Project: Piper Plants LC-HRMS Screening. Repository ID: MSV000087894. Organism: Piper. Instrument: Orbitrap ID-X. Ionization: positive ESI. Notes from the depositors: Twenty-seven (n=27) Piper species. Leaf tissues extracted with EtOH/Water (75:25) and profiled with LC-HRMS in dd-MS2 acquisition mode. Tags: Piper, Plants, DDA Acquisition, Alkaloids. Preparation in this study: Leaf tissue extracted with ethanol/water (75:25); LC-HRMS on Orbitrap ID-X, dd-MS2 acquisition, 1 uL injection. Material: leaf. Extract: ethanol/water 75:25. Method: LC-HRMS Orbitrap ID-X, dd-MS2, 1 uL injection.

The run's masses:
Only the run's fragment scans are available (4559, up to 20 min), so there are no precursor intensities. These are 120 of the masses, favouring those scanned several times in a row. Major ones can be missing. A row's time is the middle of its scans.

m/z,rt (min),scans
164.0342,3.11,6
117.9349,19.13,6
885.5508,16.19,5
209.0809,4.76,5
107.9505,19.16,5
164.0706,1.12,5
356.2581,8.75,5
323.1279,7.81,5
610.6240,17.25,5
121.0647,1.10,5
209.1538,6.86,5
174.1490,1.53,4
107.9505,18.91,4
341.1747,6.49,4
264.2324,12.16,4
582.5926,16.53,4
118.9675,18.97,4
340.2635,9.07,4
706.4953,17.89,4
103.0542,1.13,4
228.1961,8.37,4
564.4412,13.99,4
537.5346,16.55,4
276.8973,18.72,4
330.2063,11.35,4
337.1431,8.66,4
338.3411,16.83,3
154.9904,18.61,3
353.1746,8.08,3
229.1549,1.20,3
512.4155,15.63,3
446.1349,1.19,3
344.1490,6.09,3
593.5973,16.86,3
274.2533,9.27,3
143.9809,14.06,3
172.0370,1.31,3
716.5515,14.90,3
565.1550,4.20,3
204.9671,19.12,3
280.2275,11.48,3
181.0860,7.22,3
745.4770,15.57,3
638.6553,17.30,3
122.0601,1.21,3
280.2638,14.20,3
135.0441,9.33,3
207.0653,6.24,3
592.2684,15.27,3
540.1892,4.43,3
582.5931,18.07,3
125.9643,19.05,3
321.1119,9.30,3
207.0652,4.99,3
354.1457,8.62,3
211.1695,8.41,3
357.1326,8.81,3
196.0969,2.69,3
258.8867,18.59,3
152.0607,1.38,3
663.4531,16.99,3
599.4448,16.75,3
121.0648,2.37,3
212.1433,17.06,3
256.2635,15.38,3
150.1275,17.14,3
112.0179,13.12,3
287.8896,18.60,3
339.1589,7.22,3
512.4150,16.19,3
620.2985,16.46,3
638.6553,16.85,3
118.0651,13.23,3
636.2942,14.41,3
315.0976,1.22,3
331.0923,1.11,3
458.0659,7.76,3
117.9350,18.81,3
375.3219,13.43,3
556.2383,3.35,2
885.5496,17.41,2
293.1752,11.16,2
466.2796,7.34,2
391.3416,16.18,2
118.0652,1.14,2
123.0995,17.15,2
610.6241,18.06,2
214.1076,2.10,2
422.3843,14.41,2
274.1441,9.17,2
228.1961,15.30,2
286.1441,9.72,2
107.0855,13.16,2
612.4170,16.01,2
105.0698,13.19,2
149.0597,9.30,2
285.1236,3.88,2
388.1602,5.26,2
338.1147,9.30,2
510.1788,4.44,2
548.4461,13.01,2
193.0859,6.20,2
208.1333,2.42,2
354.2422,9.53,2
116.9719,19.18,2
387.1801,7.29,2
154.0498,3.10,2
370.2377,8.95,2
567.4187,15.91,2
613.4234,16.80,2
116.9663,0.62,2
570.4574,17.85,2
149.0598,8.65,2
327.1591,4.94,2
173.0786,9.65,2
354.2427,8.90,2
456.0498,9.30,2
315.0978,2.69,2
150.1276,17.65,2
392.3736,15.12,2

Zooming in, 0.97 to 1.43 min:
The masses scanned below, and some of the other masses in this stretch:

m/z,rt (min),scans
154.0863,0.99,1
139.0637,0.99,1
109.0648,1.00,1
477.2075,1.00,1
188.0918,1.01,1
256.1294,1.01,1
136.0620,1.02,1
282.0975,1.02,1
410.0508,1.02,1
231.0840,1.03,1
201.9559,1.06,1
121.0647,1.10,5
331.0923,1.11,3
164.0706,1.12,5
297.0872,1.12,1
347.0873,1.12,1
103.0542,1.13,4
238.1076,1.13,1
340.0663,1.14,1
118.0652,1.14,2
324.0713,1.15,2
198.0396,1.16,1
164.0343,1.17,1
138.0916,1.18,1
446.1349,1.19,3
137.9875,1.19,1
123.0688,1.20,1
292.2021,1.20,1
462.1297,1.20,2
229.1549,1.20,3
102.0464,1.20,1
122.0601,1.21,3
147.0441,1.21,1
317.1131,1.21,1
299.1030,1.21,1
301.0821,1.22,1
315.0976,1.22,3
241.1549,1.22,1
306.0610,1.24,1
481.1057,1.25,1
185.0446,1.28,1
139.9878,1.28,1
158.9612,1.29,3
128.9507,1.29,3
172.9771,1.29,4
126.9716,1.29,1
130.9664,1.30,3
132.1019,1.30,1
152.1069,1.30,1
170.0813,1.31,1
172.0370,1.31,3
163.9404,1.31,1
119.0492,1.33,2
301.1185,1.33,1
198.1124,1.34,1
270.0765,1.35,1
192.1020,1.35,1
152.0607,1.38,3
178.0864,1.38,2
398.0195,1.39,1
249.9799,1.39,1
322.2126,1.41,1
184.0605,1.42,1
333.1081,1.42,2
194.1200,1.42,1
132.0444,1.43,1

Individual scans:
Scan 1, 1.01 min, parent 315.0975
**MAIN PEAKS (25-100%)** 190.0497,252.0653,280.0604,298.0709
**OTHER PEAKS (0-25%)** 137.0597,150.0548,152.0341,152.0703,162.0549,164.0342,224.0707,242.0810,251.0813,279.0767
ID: Ion C16H15N2O5+, likely [M+H]+ of C16H14N2O5; structure open. Estimated probability 0.84.
Structure candidates for C16H14N2O5 [M+H]+, most likely first:
  0.12 Nc1cc(O)c(O)cc1-c1cocc1-c1cc(O)c(O)cc1N
  0.88 other
Fragment ions:
  298.0709 = C16H12NO5+ (NH3 lost)
  280.0604 = C16H10NO4+ (H2O + NH3 lost)
  279.0767 = C16H11N2O3+ (2 H2O lost)
  252.0653 = C15H10NO3+ (CH5NO2 lost)
  251.0813 = C15H11N2O2+ (CH2O2 + H2O lost)
  242.0810 = C14H12NO3+ (C2H3NO2 lost)
  224.0707 = C14H10NO2+ (C2H5NO3 lost)
  190.0497 = C10H8NO3+
  164.0342 = C8H6NO3+
  162.0549 = C9H8NO2+
  152.0703 = C8H10NO2+
  152.0341 = C7H6NO3+
  150.0548 = C8H8NO2+
  137.0597 = C8H9O2+

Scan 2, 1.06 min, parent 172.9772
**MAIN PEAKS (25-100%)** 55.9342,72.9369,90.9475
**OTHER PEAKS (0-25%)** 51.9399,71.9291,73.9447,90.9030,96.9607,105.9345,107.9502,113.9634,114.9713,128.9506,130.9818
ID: Reads as inorganic or metal-containing ion. Estimated probability 0.80.

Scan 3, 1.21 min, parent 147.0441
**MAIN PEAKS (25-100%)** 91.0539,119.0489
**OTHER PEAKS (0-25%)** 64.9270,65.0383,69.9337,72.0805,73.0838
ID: Composition C9H7O2+; not identified further. Estimated probability 1.00.
Fragment ions:
  119.0489 = C8H7O+ (CO lost)
  91.0539 = C7H7+ (C2O2 lost)
  65.0383 = C5H5+ (C4H2O2 lost)

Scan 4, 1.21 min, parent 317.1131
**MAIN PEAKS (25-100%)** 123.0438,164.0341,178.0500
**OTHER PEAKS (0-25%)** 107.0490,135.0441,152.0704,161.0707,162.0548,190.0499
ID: Ion formula probably C16H17N2O5+. Estimated probability 0.83.
Fragment ions:
  190.0499 = C10H8NO3+
  178.0500 = C9H8NO3+
  164.0341 = C8H6NO3+
  152.0704 = C8H10NO2+
  135.0441 = C8H7O2+
  123.0438 = C7H7O2+

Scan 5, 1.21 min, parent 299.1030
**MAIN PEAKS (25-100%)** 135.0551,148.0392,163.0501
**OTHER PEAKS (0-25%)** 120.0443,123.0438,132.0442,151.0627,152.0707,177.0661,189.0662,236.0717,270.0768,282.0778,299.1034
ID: Ion formula probably C16H15N2O4+. Estimated probability 0.66.
Fragment ions:
  299.1034 = C16H15N2O4+ precursor
  189.0662 = C10H9N2O2+
  177.0661 = C9H9N2O2+
  163.0501 = C8H7N2O2+
  152.0707 = C8H10NO2+
  148.0392 = C8H6NO2+
  135.0551 = C7H7N2O+
  132.0442 = C8H6NO+
  123.0438 = C7H7O2+

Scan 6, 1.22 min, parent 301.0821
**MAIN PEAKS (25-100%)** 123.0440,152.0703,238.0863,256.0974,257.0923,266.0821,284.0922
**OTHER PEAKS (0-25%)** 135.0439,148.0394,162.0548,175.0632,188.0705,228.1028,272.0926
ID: Ion formula probably C15H13N2O5+. Estimated probability 0.69.
Structure candidates for C15H12N2O5 [M+H]+, most likely first:
  0.40 CN(C)c1ccc2nc3c(C(=O)O)cc(=O)c(O)c-3oc2c1
  0.60 other
Fragment ions:
  257.0923 = C14H13N2O3+ (CO2 lost)
  188.0705 = C11H10NO2+
  175.0632 = C10H9NO2+•
  162.0548 = C9H8NO2+
  148.0394 = C8H6NO2+
  135.0439 = C8H7O2+
  123.0440 = C7H7O2+

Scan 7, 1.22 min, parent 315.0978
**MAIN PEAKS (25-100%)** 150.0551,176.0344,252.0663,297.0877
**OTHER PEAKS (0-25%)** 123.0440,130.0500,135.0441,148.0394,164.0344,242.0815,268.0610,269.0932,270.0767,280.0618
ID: Ion C16H15N2O5+, likely [M+H]+ of C16H14N2O5; structure open. Estimated probability 0.78.
Fragment ions:
  268.0610 = C15H10NO4+ (CH5NO lost)
  242.0815 = C14H12NO3+ (C2H3NO2 lost)
  176.0344 = C9H6NO3+
  164.0344 = C8H6NO3+
  150.0551 = C8H8NO2+
  148.0394 = C8H6NO2+
  135.0441 = C8H7O2+
  130.0500 = C5H8NO3+
  123.0440 = C7H7O2+

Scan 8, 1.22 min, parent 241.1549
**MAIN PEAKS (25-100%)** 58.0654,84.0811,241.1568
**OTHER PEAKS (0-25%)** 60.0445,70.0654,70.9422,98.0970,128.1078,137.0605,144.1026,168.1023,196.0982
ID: Small ions: 84.0811 C5H10N+, 70.0654 C4H8N+, 60.0445 C2H6NO+, 58.0654 C3H8N+. Commonly read as 84.0811 (lysine or pipecolate immonium), though other structures fit. Formula candidates: C12H21N2O3+, score 0.40.

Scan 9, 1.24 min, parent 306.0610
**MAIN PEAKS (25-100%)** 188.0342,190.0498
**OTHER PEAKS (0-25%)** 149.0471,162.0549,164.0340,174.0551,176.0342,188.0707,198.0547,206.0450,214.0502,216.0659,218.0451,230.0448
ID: Ion formula probably C14H12NO7+. Estimated probability 0.54.
Fragment ions:
  230.0448 = C12H8NO4+ (C2H4O3 lost)
  218.0451 = C11H8NO4+ (C3H4O3 lost)
  216.0659 = C12H10NO3+ (C2H2O4 lost)
  214.0502 = C12H8NO3+ (C2H4O4 lost)
  206.0450 = C10H8NO4+
  198.0547 = C12H8NO2+
  190.0498 = C10H8NO3+
  188.0707 = C11H10NO2+
  188.0342 = C10H6NO3+
  176.0342 = C9H6NO3+
  174.0551 = C10H8NO2+
  164.0340 = C8H6NO3+
  162.0549 = C9H8NO2+

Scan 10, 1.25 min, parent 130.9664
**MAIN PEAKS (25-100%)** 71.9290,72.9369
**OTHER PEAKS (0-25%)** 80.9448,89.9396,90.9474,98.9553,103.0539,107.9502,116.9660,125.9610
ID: Reads as inorganic or metal-containing ion. Estimated probability 0.80.

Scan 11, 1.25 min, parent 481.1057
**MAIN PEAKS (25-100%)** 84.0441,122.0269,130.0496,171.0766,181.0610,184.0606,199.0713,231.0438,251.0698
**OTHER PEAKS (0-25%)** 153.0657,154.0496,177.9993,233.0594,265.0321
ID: Ion C16H25N4O9S2+, likely [M+H]+ of C16H24N4O9S2; structure open. Estimated probability 0.72.
Fragment ions:
  265.0321 = C4H13N2O9S+
  199.0713 = C8H11N2O4+
  184.0606 = C8H10NO4+
  181.0610 = C8H9N2O3+
  177.9993 = C5H8NO2S2+
  171.0766 = C7H11N2O3+
  154.0496 = C7H8NO3+
  153.0657 = C7H9N2O2+
  130.0496 = C5H8NO3+
  122.0269 = C3H8NO2S+
  84.0441 = C4H6NO+

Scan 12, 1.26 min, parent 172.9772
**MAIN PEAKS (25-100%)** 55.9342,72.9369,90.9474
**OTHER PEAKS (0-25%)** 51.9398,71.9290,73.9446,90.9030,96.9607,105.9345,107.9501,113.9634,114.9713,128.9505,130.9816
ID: Reads as inorganic or metal-containing ion. Estimated probability 0.80.

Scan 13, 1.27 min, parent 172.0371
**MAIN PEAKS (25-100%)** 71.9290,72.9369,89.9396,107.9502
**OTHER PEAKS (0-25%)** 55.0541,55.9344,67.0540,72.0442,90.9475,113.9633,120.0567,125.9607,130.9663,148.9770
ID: Composition C8H7NNaO2+; not identified further. Another ion of the same compound would help confirm this. Much of the strong signal is not assigned to this ion.

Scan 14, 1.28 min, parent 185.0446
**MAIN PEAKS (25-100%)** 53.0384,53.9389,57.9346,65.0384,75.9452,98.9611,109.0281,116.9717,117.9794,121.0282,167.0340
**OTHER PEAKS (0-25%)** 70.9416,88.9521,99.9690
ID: Mass differences fit H2O to 167.0340, CH2O2 + H2O to 121.0282. Small ions: 109.0281 C6H5O2+, 65.0384 C5H5+, 53.0384 C4H5+.

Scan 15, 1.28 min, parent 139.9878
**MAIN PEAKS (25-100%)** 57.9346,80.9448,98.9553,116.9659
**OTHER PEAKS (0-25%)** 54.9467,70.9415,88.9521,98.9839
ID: Reads as inorganic or metal-containing ion. Estimated probability 0.80.

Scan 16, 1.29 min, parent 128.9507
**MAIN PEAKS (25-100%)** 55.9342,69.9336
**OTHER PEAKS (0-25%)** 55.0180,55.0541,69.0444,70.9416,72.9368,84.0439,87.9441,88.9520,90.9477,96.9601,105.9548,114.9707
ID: Reads as inorganic or metal-containing ion. Estimated probability 0.80.

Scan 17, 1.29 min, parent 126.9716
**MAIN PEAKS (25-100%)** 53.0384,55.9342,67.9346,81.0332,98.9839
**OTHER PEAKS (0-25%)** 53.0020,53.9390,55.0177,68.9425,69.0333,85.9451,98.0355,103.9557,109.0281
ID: Probably not a sample metabolite as such: iron adduct ion, FeC3H5NO+. Estimated probability 0.97.

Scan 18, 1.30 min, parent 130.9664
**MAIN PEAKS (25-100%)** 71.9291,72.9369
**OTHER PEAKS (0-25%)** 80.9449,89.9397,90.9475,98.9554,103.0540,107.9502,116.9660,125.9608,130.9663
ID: Reads as inorganic or metal-containing ion. Estimated probability 0.80.

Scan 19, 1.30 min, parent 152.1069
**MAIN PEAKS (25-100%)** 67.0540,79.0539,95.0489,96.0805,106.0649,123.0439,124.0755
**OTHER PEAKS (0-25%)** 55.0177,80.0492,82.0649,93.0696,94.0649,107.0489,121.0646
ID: Ion C9H14NO+, likely [M+H]+ of C9H13NO; structure open. Estimated probability 0.96.
Structure candidates for C9H13NO [M+H]+, most likely first:
  0.20 N-Methyltyramine, CNCCc1ccc(O)cc1
  0.80 other
Fragment ions:
  124.0755 = C7H10NO+ (C2H4 lost)
  121.0646 = C8H9O+ (CH5N lost)
  107.0489 = C7H7O+ (C2H7N lost)
  106.0649 = C7H8N+ (C2H6O lost)
  96.0805 = C6H10N+ (C3H4O lost)
  95.0489 = C6H7O+ (C3H7N lost)
  94.0649 = C6H8N+ (C3H6O lost)
  93.0696 = C7H9+ (C2H5NO lost)
  82.0649 = C5H8N+ (C4H6O lost)
  80.0492 = C5H6N+ (C4H8O lost)
  79.0539 = C6H7+ (C3H7NO lost)
  67.0540 = C5H7+ (C4H7NO lost)
  55.0177 = C3H3O+ (C6H11N lost)

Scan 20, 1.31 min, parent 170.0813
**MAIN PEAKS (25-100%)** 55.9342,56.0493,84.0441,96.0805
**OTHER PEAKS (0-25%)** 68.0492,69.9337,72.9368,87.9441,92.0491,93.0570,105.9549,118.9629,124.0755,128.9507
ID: Composition C8H12NO3+; not identified further. Estimated probability 0.99.
Structure candidates for C8H11NO3 [M+H]+, most likely first:
  0.10 prop-2-enyl (2S)-5-oxopyrrolidine-2-carboxylate, C=CCOC(=O)C1CCC(=O)N1
  0.08 1-cyclopropyl-5-oxopyrrolidine-2-carboxylic acid, O=C(O)C1CCC(=O)N1C1CC1
  0.82 other
Fragment ions:
  124.0755 = C7H10NO+ (CH2O2 lost)
  96.0805 = C6H10N+ (C2H2O3 lost)
  93.0570 = C6H7N+•
  92.0491 = C6H6N+ (C2H6O3 lost)
  84.0441 = C4H6NO+ (C4H6O2 lost)
  68.0492 = C4H6N+
  56.0493 = C3H6N+

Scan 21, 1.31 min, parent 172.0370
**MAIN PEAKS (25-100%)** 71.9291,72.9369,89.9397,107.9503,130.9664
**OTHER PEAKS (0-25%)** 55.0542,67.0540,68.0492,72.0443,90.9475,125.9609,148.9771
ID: Composition C8H7NNaO2+; not identified further. Another ion of the same compound would help confirm this. Much of the strong signal is not assigned to this ion.

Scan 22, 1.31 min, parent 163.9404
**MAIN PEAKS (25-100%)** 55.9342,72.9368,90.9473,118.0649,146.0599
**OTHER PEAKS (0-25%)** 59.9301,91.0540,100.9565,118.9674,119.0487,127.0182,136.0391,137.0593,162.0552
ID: Probably not a sample metabolite as such: iron adduct ion, FeC2H4O5+. A better scan would help confirm this. Estimated probability 0.85.

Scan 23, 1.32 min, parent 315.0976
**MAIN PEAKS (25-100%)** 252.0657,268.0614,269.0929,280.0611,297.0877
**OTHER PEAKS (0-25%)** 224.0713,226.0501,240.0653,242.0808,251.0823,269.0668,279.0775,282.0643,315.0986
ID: Ion C16H15N2O5+, likely [M+H]+ of C16H14N2O5; structure open.

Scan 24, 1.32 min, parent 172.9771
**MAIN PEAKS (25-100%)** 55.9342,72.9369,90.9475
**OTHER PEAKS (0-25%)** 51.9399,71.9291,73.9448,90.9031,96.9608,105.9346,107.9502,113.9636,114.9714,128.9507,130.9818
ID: Reads as inorganic or metal-containing ion. Estimated probability 0.80.

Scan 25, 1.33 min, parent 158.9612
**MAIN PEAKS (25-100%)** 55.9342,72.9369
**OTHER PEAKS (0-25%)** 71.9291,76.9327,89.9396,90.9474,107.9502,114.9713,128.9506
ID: Reads as inorganic or metal-containing ion. Estimated probability 0.80.

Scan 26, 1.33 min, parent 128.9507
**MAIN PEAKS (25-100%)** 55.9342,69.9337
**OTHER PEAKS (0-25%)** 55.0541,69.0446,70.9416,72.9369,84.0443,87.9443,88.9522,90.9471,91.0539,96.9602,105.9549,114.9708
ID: Reads as inorganic or metal-containing ion. Estimated probability 0.80.

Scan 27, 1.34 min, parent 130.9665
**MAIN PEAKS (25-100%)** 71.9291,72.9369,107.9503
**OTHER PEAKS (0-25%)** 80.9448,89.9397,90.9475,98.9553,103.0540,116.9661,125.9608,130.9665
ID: Reads as inorganic or metal-containing ion. Estimated probability 0.80.

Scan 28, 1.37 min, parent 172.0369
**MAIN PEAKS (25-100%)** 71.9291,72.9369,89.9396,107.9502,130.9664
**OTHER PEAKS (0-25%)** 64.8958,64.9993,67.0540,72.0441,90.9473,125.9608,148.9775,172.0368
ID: Composition C8H7NNaO2+; not identified further. Another ion of the same compound would help confirm this. Much of the strong signal is not assigned to this ion.

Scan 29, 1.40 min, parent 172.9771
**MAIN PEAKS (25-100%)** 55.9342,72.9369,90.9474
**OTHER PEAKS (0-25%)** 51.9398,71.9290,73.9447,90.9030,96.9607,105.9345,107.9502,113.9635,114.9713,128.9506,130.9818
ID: Reads as inorganic or metal-containing ion. Estimated probability 0.80.

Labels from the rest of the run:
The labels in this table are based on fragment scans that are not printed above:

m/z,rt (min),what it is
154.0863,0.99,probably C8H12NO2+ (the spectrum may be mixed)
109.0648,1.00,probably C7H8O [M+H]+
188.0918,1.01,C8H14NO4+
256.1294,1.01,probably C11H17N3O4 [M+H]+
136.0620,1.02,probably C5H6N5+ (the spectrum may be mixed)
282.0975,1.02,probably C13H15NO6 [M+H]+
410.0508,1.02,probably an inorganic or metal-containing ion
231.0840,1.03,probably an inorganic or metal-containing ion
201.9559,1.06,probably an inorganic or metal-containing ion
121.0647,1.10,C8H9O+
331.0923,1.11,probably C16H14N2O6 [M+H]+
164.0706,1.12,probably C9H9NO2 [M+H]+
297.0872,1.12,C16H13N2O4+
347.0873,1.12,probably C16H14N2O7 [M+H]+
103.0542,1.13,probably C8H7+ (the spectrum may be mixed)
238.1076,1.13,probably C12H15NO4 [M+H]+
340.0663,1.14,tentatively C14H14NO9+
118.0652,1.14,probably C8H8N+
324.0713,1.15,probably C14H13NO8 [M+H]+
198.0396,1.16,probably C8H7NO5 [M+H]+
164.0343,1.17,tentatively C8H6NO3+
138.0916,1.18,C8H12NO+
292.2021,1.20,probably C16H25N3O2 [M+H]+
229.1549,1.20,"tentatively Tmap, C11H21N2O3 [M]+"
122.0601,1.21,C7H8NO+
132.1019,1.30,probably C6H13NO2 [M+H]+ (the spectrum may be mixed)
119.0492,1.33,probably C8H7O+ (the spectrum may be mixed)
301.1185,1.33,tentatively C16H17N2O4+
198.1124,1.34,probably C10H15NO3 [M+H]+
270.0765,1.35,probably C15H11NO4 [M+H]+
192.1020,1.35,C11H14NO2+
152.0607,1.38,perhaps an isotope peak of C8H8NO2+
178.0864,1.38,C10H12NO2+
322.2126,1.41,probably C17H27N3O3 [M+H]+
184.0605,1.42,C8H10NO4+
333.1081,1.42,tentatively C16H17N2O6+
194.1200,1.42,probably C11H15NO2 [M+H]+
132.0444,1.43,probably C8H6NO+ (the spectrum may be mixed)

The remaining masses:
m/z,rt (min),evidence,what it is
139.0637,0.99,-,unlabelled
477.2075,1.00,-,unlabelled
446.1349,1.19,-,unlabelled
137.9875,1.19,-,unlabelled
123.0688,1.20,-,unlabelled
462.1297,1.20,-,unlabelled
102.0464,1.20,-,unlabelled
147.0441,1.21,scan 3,C9H7O2+
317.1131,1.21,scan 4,tentatively C16H17N2O5+
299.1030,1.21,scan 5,tentatively C16H15N2O4+
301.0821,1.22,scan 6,tentatively C15H13N2O5+
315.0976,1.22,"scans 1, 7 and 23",probably C16H14N2O5 [M+H]+
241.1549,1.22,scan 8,unlabelled
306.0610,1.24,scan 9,tentatively C14H12NO7+
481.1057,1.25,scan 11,probably C16H24N4O9S2 [M+H]+
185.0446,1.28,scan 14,unlabelled
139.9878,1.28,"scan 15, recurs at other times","probably an inorganic or metal-containing ion (perhaps background, or a peak's tail)"
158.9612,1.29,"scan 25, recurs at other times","probably an inorganic or metal-containing ion (perhaps background, or a peak's tail)"
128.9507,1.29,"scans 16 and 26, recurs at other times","probably an inorganic or metal-containing ion (perhaps background, or a peak's tail)"
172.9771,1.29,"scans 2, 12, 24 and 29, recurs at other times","probably an inorganic or metal-containing ion (perhaps background, or a peak's tail)"
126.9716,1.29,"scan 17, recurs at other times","probably an iron adduct ion (perhaps background, or a peak's tail)"
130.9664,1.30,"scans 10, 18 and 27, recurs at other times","probably an inorganic or metal-containing ion (perhaps background, or a peak's tail)"
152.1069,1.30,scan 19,probably C9H13NO [M+H]+
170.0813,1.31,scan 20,C8H12NO3+
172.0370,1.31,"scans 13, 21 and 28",probably C8H7NNaO2+ (the spectrum may be mixed)
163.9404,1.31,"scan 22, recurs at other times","probably an iron adduct ion (perhaps background, or a peak's tail)"
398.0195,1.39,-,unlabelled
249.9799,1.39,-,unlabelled